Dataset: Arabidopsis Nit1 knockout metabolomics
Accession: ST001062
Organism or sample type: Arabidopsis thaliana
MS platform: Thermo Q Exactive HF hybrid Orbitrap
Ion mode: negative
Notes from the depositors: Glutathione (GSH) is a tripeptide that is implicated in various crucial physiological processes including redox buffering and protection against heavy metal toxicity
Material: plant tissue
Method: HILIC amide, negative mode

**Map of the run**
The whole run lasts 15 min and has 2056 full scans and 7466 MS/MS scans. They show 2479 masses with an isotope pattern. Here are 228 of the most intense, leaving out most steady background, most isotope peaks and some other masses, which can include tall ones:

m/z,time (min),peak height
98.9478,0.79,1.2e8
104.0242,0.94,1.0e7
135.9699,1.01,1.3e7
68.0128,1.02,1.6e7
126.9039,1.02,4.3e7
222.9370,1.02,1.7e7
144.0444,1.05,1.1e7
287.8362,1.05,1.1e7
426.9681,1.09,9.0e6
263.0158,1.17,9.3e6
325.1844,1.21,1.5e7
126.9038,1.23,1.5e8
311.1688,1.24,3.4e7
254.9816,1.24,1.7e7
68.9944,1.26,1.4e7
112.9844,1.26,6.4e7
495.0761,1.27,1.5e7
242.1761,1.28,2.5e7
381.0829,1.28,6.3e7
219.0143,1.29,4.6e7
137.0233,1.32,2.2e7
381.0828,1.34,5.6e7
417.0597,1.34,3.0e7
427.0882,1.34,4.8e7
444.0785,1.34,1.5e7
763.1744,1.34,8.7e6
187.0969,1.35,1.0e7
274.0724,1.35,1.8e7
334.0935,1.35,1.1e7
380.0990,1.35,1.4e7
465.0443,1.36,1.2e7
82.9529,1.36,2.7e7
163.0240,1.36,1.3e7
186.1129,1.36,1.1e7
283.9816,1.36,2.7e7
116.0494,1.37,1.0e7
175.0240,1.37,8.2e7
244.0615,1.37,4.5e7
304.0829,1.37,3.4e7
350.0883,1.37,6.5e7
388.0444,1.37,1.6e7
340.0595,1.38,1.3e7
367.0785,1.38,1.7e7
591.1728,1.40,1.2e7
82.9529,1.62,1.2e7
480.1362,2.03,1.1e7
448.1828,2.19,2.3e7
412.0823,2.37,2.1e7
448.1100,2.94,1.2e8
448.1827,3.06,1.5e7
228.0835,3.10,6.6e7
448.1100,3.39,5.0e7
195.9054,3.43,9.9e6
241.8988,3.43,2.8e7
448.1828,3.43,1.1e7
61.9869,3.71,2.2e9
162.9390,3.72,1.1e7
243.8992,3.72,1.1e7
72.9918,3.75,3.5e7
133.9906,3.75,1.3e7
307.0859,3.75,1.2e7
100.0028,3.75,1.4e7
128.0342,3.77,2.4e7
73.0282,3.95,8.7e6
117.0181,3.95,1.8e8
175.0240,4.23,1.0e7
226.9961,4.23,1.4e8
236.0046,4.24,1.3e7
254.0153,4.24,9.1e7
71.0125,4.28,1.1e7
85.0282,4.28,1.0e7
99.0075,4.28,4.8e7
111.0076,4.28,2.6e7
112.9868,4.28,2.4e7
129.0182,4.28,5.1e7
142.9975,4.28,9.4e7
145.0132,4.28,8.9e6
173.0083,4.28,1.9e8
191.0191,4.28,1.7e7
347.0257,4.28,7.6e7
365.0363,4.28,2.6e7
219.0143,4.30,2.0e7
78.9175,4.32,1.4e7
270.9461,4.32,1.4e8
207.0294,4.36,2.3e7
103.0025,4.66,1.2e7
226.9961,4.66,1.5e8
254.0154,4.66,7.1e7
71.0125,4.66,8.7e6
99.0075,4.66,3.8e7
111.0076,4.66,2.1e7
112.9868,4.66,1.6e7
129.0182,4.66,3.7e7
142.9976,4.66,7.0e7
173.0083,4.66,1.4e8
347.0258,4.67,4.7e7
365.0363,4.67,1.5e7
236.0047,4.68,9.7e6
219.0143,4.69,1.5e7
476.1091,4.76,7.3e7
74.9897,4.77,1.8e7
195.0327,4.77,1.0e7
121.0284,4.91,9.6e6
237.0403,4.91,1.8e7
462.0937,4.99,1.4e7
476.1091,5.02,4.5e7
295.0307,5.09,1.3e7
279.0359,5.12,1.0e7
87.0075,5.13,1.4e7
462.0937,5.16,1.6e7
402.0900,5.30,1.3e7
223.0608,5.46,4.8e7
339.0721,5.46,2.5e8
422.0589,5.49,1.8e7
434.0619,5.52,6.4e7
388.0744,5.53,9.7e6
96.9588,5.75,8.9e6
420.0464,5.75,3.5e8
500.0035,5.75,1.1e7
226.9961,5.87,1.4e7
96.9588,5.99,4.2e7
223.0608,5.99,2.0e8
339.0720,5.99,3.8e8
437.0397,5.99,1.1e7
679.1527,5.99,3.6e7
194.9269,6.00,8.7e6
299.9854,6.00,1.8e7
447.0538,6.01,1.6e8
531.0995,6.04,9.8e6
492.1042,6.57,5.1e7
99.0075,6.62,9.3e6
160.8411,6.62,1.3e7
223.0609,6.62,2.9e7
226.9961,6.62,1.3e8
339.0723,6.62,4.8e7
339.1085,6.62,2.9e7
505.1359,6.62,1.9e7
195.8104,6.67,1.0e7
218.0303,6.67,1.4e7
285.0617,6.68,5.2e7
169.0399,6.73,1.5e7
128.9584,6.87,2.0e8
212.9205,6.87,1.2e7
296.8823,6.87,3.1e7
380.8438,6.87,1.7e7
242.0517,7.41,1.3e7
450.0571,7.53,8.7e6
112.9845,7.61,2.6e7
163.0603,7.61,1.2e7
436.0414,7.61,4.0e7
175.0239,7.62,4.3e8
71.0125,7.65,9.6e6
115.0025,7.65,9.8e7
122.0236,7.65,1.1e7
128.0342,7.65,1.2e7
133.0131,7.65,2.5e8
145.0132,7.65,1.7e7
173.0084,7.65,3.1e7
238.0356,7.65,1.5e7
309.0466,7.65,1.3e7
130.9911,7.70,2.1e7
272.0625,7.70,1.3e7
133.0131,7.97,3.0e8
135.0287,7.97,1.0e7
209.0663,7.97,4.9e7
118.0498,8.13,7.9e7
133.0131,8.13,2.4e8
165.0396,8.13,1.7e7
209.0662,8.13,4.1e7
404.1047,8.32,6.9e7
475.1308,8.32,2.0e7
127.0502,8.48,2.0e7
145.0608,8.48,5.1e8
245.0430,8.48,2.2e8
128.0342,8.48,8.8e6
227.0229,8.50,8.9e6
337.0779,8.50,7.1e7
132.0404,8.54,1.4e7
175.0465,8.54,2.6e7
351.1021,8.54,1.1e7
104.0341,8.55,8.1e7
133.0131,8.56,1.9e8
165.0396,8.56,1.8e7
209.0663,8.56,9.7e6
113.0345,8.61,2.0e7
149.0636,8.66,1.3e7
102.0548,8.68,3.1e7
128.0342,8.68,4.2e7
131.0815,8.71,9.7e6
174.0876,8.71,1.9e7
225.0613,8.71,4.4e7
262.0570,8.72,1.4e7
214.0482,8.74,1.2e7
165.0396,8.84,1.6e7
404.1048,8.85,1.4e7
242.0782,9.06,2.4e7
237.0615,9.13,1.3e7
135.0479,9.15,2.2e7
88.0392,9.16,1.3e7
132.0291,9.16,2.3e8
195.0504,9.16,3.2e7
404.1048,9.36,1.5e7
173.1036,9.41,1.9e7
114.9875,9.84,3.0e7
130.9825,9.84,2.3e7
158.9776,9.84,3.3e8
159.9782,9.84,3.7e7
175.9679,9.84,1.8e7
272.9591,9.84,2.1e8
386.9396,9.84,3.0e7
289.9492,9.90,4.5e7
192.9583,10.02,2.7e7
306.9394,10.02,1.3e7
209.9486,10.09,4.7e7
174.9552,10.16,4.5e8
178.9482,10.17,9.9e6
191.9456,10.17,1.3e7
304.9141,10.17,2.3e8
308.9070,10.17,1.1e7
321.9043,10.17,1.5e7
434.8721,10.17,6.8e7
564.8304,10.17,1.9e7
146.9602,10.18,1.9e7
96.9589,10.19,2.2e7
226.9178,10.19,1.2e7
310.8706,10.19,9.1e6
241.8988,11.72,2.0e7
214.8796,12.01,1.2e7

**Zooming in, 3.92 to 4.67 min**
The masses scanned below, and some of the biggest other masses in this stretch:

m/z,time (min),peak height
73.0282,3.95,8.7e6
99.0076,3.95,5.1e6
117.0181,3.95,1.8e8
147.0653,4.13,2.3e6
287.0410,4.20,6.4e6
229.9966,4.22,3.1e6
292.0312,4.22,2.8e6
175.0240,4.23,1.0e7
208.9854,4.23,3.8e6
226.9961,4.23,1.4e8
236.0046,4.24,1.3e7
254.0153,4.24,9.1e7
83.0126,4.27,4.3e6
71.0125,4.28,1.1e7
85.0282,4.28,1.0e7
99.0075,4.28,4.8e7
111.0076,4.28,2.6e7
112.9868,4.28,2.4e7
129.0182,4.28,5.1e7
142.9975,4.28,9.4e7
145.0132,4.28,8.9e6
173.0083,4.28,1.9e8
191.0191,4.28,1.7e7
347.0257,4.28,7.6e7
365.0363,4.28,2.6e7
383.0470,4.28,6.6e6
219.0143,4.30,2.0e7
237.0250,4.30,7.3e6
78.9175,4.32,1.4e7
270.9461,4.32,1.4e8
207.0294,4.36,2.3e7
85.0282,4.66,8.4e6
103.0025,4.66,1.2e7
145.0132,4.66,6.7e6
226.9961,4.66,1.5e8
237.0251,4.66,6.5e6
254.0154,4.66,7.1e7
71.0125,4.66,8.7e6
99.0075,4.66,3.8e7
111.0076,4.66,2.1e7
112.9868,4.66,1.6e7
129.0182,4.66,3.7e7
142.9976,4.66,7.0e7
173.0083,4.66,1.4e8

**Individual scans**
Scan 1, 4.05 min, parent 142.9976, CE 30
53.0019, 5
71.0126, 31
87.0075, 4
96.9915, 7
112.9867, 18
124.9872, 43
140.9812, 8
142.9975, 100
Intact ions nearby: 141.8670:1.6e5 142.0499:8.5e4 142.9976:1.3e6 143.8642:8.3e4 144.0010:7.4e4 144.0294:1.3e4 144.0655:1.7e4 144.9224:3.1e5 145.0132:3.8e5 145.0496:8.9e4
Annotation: Composition C5H3O5-; not identified further.
Peaks:
  53.0019 C3HO- (C2H2O4 lost)
  71.0126 C3H3O2- (C2O3 lost)
  87.0075 C3H3O3- (C2O2 lost)
  96.9915 C4HO3- (CH2O2 lost)
  112.9867 C4HO4- (CH2O lost)
  142.9975 C5H3O5- precursor

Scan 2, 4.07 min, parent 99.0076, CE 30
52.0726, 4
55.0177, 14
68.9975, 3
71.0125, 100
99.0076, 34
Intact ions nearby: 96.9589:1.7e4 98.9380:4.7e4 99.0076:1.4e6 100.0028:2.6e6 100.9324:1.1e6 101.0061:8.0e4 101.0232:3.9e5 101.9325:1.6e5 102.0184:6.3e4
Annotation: Composition C4H3O3-; not identified further.
Peaks:
  55.0177 C3H3O- (CO2 lost)
  71.0125 C3H3O2- (CO lost)
  99.0076 C4H3O3- precursor

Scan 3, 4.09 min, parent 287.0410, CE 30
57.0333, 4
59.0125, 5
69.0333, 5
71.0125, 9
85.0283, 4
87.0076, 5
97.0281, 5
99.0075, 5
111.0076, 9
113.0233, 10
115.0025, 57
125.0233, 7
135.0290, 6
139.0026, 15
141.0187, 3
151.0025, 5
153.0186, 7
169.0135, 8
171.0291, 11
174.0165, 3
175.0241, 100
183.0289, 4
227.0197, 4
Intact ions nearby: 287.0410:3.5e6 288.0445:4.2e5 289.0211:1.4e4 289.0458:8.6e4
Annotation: Tentative composition C11H11O9-.
Peaks:
  59.0125 C2H3O2-
  69.0333 C4H5O-
  71.0125 C3H3O2-
  87.0076 C3H3O3-
  97.0281 C5H5O2-
  99.0075 C4H3O3-
  111.0076 C5H3O3-
  113.0233 C5H5O3-
  115.0025 C4H3O4-
  125.0233 C6H5O3-
  135.0290 C4H7O5-
  153.0186 C7H5O4-
  169.0135 C7H5O5-
  171.0291 C7H7O5-
  175.0241 C6H7O6-

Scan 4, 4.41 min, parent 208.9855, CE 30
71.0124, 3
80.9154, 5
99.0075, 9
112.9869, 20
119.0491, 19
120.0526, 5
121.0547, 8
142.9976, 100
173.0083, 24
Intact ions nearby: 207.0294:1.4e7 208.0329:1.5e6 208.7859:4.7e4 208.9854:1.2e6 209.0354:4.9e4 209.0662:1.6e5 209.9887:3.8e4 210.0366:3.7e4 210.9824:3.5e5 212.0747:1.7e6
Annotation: [M+Cl]- of C6H6O6; best candidate, uncertain: Dehydroascorbic acid, O=C1OC(C(O)CO)C(=O)C1=O.
Chance of each structure for C6H6O6 [M+Cl]-:
  0.52 Dehydroascorbic acid, O=C1OC(C(O)CO)C(=O)C1=O
  0.48 something else
Peaks:
  99.0075 C4H3O3-
  112.9869 C4HO4- (C2H5ClO2 lost)
  142.9976 C5H3O5- (CH3ClO lost)
  173.0083 C6H5O6- (HCl lost)

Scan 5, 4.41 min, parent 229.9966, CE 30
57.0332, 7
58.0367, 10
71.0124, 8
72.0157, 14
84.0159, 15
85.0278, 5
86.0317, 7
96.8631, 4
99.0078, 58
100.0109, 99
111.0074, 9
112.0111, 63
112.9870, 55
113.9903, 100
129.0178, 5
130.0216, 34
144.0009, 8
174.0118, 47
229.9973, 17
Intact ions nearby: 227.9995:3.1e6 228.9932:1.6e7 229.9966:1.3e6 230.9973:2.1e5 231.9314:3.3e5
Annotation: Low-mass fragments fit 111.0074 C5H3O3-, 99.0078 C4H3O3-, 71.0124 C3H3O2-.

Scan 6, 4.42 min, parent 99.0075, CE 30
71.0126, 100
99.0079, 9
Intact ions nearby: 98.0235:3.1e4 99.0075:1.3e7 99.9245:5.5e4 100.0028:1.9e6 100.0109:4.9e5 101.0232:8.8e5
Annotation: Losses from the precursor: CO to 71.0126. Low-mass fragments fit 71.0126 C3H3O2-.

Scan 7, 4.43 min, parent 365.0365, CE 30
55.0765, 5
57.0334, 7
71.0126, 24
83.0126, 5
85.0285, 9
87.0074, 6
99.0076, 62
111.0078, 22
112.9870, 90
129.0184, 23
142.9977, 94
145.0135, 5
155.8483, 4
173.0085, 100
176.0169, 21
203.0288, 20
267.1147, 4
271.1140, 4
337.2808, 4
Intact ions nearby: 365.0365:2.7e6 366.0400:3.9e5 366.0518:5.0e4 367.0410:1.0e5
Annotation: Tentative composition C12H13O13-. Another ion of the same compound would help confirm this.
Peaks:
  57.0334 C3H5O-
  71.0126 C3H3O2-
  83.0126 C4H3O2-
  85.0285 C4H5O2-
  87.0074 C3H3O3-
  99.0076 C4H3O3-
  111.0078 C5H3O3-
  112.9870 C4HO4-
  129.0184 C5H5O4-
  142.9977 C5H3O5-
  145.0135 C5H5O5-
  173.0085 C6H5O6-

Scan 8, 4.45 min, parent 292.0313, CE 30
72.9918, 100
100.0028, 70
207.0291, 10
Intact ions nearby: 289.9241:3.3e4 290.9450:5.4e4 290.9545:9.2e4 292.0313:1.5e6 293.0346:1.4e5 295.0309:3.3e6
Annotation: Low-mass fragments fit 100.0028 C3H2NO3-, 72.9918 C2HO3-.

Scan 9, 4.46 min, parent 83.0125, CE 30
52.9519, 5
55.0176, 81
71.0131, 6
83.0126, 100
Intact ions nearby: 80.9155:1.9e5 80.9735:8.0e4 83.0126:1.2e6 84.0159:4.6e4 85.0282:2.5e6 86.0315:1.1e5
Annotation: Tentative composition C4H3O2-.
Peaks:
  55.0176 C3H3O- (CO lost)
  83.0126 C4H3O2- precursor

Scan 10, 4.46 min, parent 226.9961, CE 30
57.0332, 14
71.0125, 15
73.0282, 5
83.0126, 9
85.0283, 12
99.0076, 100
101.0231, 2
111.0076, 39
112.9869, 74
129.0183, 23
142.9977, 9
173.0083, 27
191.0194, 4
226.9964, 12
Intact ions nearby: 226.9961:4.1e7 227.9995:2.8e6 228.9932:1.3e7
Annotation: Likely formula C6H9ClO7 ([M-H]-, ion C6H8ClO7-).
Chance of each structure:
  0.08 O=C1OC(C(O)CO)C2(O)OC12O as [M+Cl]-
  0.07 5-[(1S)-1,2-dihydroxyethyl]-4-hydroperoxyoxolane-2,3-dione, O=C1OC(C(O)CO)C(OO)C1=O as [M+Cl]-
  0.06 5-[(1S)-1,2-dihydroxyethyl]-3,3-dihydroxyoxolane-2,4-dione, O=C1OC(C(O)CO)C(=O)C1(O)O as [M+Cl]-
  0.04 O=C(O)C(O)C(O)C(Cl)C(O)C(=O)O as [M-H]- (in silico)
  0.75 something else
Peaks:
  57.0332 C3H5O-
  71.0125 C3H3O2-
  73.0282 C3H5O2-
  83.0126 C4H3O2-
  85.0283 C4H5O2-
  99.0076 C4H3O3-
  111.0076 C5H3O3-
  112.9869 C4HO4-
  129.0183 C5H5O4- (CH3ClO3 lost)
  142.9977 C5H3O5-
  173.0083 C6H5O6-
  191.0194 C6H7O7- (HCl lost)
  226.9964 C6H8ClO7- precursor

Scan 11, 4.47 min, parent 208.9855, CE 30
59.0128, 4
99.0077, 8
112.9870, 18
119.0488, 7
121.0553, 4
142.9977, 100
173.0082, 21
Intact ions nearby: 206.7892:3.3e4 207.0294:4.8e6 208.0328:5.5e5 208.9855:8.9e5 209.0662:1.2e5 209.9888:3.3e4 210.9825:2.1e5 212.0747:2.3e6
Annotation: Elutes with scan 10, and together they fit one molecule, C6H9ClO7, as [M-H]- there and [M-H-H2O]- here. Without that clue: [M+Cl]- of C6H6O6; best candidate, uncertain: Dehydroascorbic acid, O=C1OC(C(O)CO)C(=O)C1=O.
Chance of each structure for C6H6O6 [M+Cl]-:
  0.52 Dehydroascorbic acid, O=C1OC(C(O)CO)C(=O)C1=O
  0.48 something else
Peaks:
  99.0077 C4H3O3-
  112.9870 C4HO4- (C2H5ClO2 lost)
  142.9977 C5H3O5- (CH3ClO lost)
  173.0082 C6H5O6- (HCl lost)

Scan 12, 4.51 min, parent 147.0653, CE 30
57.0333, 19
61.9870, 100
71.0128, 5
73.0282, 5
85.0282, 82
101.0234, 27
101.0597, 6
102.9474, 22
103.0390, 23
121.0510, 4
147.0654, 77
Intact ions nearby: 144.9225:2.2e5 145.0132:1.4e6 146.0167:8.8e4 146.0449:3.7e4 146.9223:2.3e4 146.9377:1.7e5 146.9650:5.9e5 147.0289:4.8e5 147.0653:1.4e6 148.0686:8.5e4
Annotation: Composition C6H11O4-; not identified further.
Peaks:
  57.0333 C3H5O- (C3H6O3 lost)
  71.0128 C3H3O2- (C3H8O2 lost)
  73.0282 C3H5O2- (C3H6O2 lost)
  85.0282 C4H5O2- (C2H6O2 lost)
  101.0234 C4H5O3- (C2H6O lost)
  101.0597 C5H9O2- (CH2O2 lost)
  103.0390 C4H7O3- (C2H4O lost)
  147.0654 C6H11O4- precursor

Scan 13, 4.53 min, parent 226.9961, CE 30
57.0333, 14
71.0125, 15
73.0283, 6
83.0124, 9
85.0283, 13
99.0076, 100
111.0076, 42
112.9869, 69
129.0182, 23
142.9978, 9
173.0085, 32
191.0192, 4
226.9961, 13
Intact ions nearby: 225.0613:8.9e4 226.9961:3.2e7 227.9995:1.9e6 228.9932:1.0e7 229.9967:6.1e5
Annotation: Likely formula C6H9ClO7 ([M-H]-, ion C6H8ClO7-).
Chance of each structure:
  0.08 O=C1OC(C(O)CO)C2(O)OC12O as [M+Cl]-
  0.07 5-[(1S)-1,2-dihydroxyethyl]-4-hydroperoxyoxolane-2,3-dione, O=C1OC(C(O)CO)C(OO)C1=O as [M+Cl]-
  0.06 5-[(1S)-1,2-dihydroxyethyl]-3,3-dihydroxyoxolane-2,4-dione, O=C1OC(C(O)CO)C(=O)C1(O)O as [M+Cl]-
  0.04 O=C(O)C(O)C(O)C(Cl)C(O)C(=O)O as [M-H]- (in silico)
  0.75 something else
Peaks:
  57.0333 C3H5O-
  71.0125 C3H3O2-
  73.0283 C3H5O2-
  83.0124 C4H3O2-
  85.0283 C4H5O2-
  99.0076 C4H3O3-
  111.0076 C5H3O3-
  112.9869 C4HO4-
  129.0182 C5H5O4- (CH3ClO3 lost)
  142.9978 C5H3O5-
  173.0085 C6H5O6-
  191.0192 C6H7O7- (HCl lost)
  226.9961 C6H8ClO7- precursor

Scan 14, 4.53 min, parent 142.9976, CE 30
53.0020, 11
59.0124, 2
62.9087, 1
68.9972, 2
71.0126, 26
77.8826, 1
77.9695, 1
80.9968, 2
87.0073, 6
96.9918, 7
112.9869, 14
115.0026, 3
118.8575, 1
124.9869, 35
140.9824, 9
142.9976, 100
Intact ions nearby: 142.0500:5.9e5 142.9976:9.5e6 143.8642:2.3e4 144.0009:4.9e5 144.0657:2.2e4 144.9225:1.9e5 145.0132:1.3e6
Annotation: Composition C5H3O5-; not identified further.
Peaks:
  53.0020 C3HO- (C2H2O4 lost)
  59.0124 C2H3O2- (C3O3 lost)
  68.9972 C3HO2- (C2H2O3 lost)
  71.0126 C3H3O2- (C2O3 lost)
  80.9968 C4HO2- (CH2O3 lost)
  87.0073 C3H3O3- (C2O2 lost)
  96.9918 C4HO3- (CH2O2 lost)
  112.9869 C4HO4- (CH2O lost)
  115.0026 C4H3O4- (CO lost)
  142.9976 C5H3O5- precursor

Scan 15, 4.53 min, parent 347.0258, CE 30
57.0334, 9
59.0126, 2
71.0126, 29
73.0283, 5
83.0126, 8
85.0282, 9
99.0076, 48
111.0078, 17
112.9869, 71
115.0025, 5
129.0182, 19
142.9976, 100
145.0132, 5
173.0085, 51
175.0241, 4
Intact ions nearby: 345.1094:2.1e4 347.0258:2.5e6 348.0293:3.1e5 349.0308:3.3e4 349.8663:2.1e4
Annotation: Composition C12H11O12-; not identified further.
Peaks:
  57.0334 C3H5O-
  71.0126 C3H3O2-
  73.0283 C3H5O2-
  83.0126 C4H3O2-
  85.0282 C4H5O2-
  99.0076 C4H3O3-
  111.0078 C5H3O3-
  112.9869 C4HO4-
  115.0025 C4H3O4-
  129.0182 C5H5O4-
  142.9976 C5H3O5-
  145.0132 C5H5O5-
  173.0085 C6H5O6-
  175.0241 C6H7O6-

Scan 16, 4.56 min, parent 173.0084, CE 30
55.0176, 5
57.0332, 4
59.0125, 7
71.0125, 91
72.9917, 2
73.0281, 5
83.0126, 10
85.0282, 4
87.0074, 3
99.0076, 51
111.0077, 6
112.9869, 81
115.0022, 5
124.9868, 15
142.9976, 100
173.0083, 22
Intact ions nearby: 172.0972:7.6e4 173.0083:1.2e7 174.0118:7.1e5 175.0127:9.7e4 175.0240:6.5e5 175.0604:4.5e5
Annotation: Level 2: Dehydroascorbic acid | C6H6O6 | [M-H]- | O=C1OC(C(O)CO)C(=O)C1=O.
Peaks:
  55.0176 C3H3O-
  57.0332 C3H5O-
  59.0125 C2H3O2- acetate or sugar cross-ring ion
  71.0125 C3H3O2-
  72.9917 C2HO3-
  73.0281 C3H5O2- (C3O4 lost)
  83.0126 C4H3O2- (C2H2O4 lost)
  85.0282 C4H5O2- (C2O4 lost)
  87.0074 C3H3O3- (C3H2O3 lost)
  99.0076 C4H3O3- (C2H2O3 lost)
  111.0077 C5H3O3- (CH2O3 lost)
  112.9869 C4HO4- (*C1OC(=O)C(=O)C1=O)
  115.0022 C4H3O4- (C2H2O2 lost)
  142.9976 C5H3O5- (CH2O lost)
  173.0083 C6H5O6- precursor

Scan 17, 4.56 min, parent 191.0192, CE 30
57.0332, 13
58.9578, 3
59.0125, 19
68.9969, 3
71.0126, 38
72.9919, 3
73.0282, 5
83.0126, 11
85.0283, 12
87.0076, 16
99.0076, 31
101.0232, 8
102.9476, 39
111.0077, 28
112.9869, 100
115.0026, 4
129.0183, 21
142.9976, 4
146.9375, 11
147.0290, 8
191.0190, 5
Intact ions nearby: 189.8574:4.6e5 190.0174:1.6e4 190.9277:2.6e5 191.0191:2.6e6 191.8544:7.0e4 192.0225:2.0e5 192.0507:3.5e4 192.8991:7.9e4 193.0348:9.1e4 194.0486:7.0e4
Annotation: Composition C6H7O7-; not identified further.
Peaks:
  57.0332 C3H5O-
  59.0125 C2H3O2-
  71.0126 C3H3O2-
  73.0282 C3H5O2-
  83.0126 C4H3O2-
  85.0283 C4H5O2-
  87.0076 C3H3O3-
  99.0076 C4H3O3- (C2H4O4 lost)
  101.0232 C4H5O3- (C2H2O4 lost)
  111.0077 C5H3O3- (CH4O4 lost)
  112.9869 C4HO4- (C2H6O3 lost)
  129.0183 C5H5O4- (CH2O3 lost)
  142.9976 C5H3O5- (CH4O2 lost)
  147.0290 C5H7O5- (CO2 lost)
  191.0190 C6H7O7- precursor

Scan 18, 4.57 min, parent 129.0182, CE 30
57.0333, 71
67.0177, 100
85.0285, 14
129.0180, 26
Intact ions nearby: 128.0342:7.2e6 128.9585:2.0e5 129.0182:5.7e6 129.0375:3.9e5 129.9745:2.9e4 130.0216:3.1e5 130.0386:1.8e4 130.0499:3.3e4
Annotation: Comes out with scan 7, which has this ion among its fragments, so it may be a piece broken off in the ion source. From this scan alone: Composition C5H5O4-; not identified further.
Peaks:
  57.0333 C3H5O- (C2O3 lost)
  67.0177 C4H3O- (CH2O3 lost)
  85.0285 C4H5O2- (CO2 lost)
  129.0180 C5H5O4- precursor

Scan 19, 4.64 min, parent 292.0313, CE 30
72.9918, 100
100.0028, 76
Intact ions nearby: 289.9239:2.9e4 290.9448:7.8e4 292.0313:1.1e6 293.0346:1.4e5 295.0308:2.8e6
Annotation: Formula C9H11NO10 ([M-H]-), rings plus double bonds: 5. No structure assigned.
Peaks:
  72.9918 C2HO3-
  100.0028 C3H2NO3-

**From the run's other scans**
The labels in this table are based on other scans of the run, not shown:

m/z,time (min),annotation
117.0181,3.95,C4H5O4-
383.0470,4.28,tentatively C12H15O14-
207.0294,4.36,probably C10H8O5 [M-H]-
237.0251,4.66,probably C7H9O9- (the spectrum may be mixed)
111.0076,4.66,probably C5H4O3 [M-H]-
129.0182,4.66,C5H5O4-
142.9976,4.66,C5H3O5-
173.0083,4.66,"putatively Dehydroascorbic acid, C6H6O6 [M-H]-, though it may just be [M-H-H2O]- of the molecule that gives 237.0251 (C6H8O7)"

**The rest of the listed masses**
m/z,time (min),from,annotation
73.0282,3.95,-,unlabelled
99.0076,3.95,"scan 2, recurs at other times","C4H3O3- (perhaps background, or a peak's tail)"
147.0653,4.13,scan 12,C6H11O4-
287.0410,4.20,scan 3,tentatively C11H11O9-
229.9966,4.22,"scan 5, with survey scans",probably an isotope peak of 226.9961
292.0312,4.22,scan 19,probably C9H11NO10 [M-H]-
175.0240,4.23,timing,probably an in-source fragment of the molecule that gives 287.0410 (tentatively C11H11O9-)
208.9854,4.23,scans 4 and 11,"tentatively Dehydroascorbic acid, C6H6O6 [M+Cl]-"
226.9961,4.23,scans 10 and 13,probably C6H9ClO7 [M-H]-
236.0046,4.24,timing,probably [M+NO3]- of the molecule that gives 208.9854 (tentatively Dehydroascorbic acid)
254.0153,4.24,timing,probably [M+NO3]- of the molecule that gives 191.0191 (C6H8O7)
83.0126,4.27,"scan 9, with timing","C4H3O2-, probably an in-source fragment of the molecule that gives 191.0191 (C6H8O7)"
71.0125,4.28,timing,probably an in-source fragment of the molecule that gives 173.0083 (putatively Dehydroascorbic acid)
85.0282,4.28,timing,probably an in-source fragment of the molecule that gives 129.0182 (C5H5O4-)
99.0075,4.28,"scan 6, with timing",probably an in-source fragment of the molecule that gives 173.0083 (putatively Dehydroascorbic acid)
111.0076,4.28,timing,probably an in-source fragment of the molecule that gives 191.0191 (C6H8O7)
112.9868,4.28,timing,probably an in-source fragment of the molecule that gives 173.0083 (putatively Dehydroascorbic acid)
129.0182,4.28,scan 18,C5H5O4-
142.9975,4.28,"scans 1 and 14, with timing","C5H3O5-, probably an in-source fragment of the molecule that gives 173.0083 (putatively Dehydroascorbic acid)"
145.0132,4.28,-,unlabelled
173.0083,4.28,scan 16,"putatively Dehydroascorbic acid, C6H6O6 [M-H]-"
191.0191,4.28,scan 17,"C6H7O7-, which with 237.0250, 254.0153, 83.0126 and 111.0076 fits [M-H]- of C6H8O7"
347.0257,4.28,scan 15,C12H11O12-
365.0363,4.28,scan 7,tentatively C12H13O13-
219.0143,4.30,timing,probably [M+HCOO]- of the molecule that gives 173.0083 (putatively Dehydroascorbic acid)
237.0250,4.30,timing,probably [M+HCOO]- of the molecule that gives 191.0191 (C6H8O7)
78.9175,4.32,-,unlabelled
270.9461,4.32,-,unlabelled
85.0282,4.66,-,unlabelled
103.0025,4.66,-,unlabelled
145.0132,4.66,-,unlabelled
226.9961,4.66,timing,probably [M+Cl]- of the molecule that gives 237.0251 (C6H8O7)
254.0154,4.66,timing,probably [M+NO3]- of the molecule that gives 237.0251 (C6H8O7)
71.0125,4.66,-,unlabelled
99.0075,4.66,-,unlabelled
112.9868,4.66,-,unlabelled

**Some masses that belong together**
- At 4.23 min, 2 masses probably come from one molecule, tentatively Dehydroascorbic acid (C6H6O6): 208.9854 [M+Cl]- and 236.0046 [M+NO3]-.
- At 4.28 min, 6 masses probably come from one molecule, putatively Dehydroascorbic acid (C6H6O6): 173.0083 [M-H]-, 219.0143 [M+HCOO]-, 71.0125 fragment, 99.0075 fragment, 112.9868 fragment and 142.9975 fragment.
- At 4.28 min, 5 masses probably come from one molecule, C6H8O7: 191.0191 [M-H]-, 237.0250 [M+HCOO]-, 254.0153 [M+NO3]-, 83.0126 fragment and 111.0076 fragment.
- At 4.66 min, 3 masses probably come from one molecule, C6H8O7: 237.0251 [M+HCOO]-, 226.9961 [M+Cl]- and 254.0154 [M+NO3]-.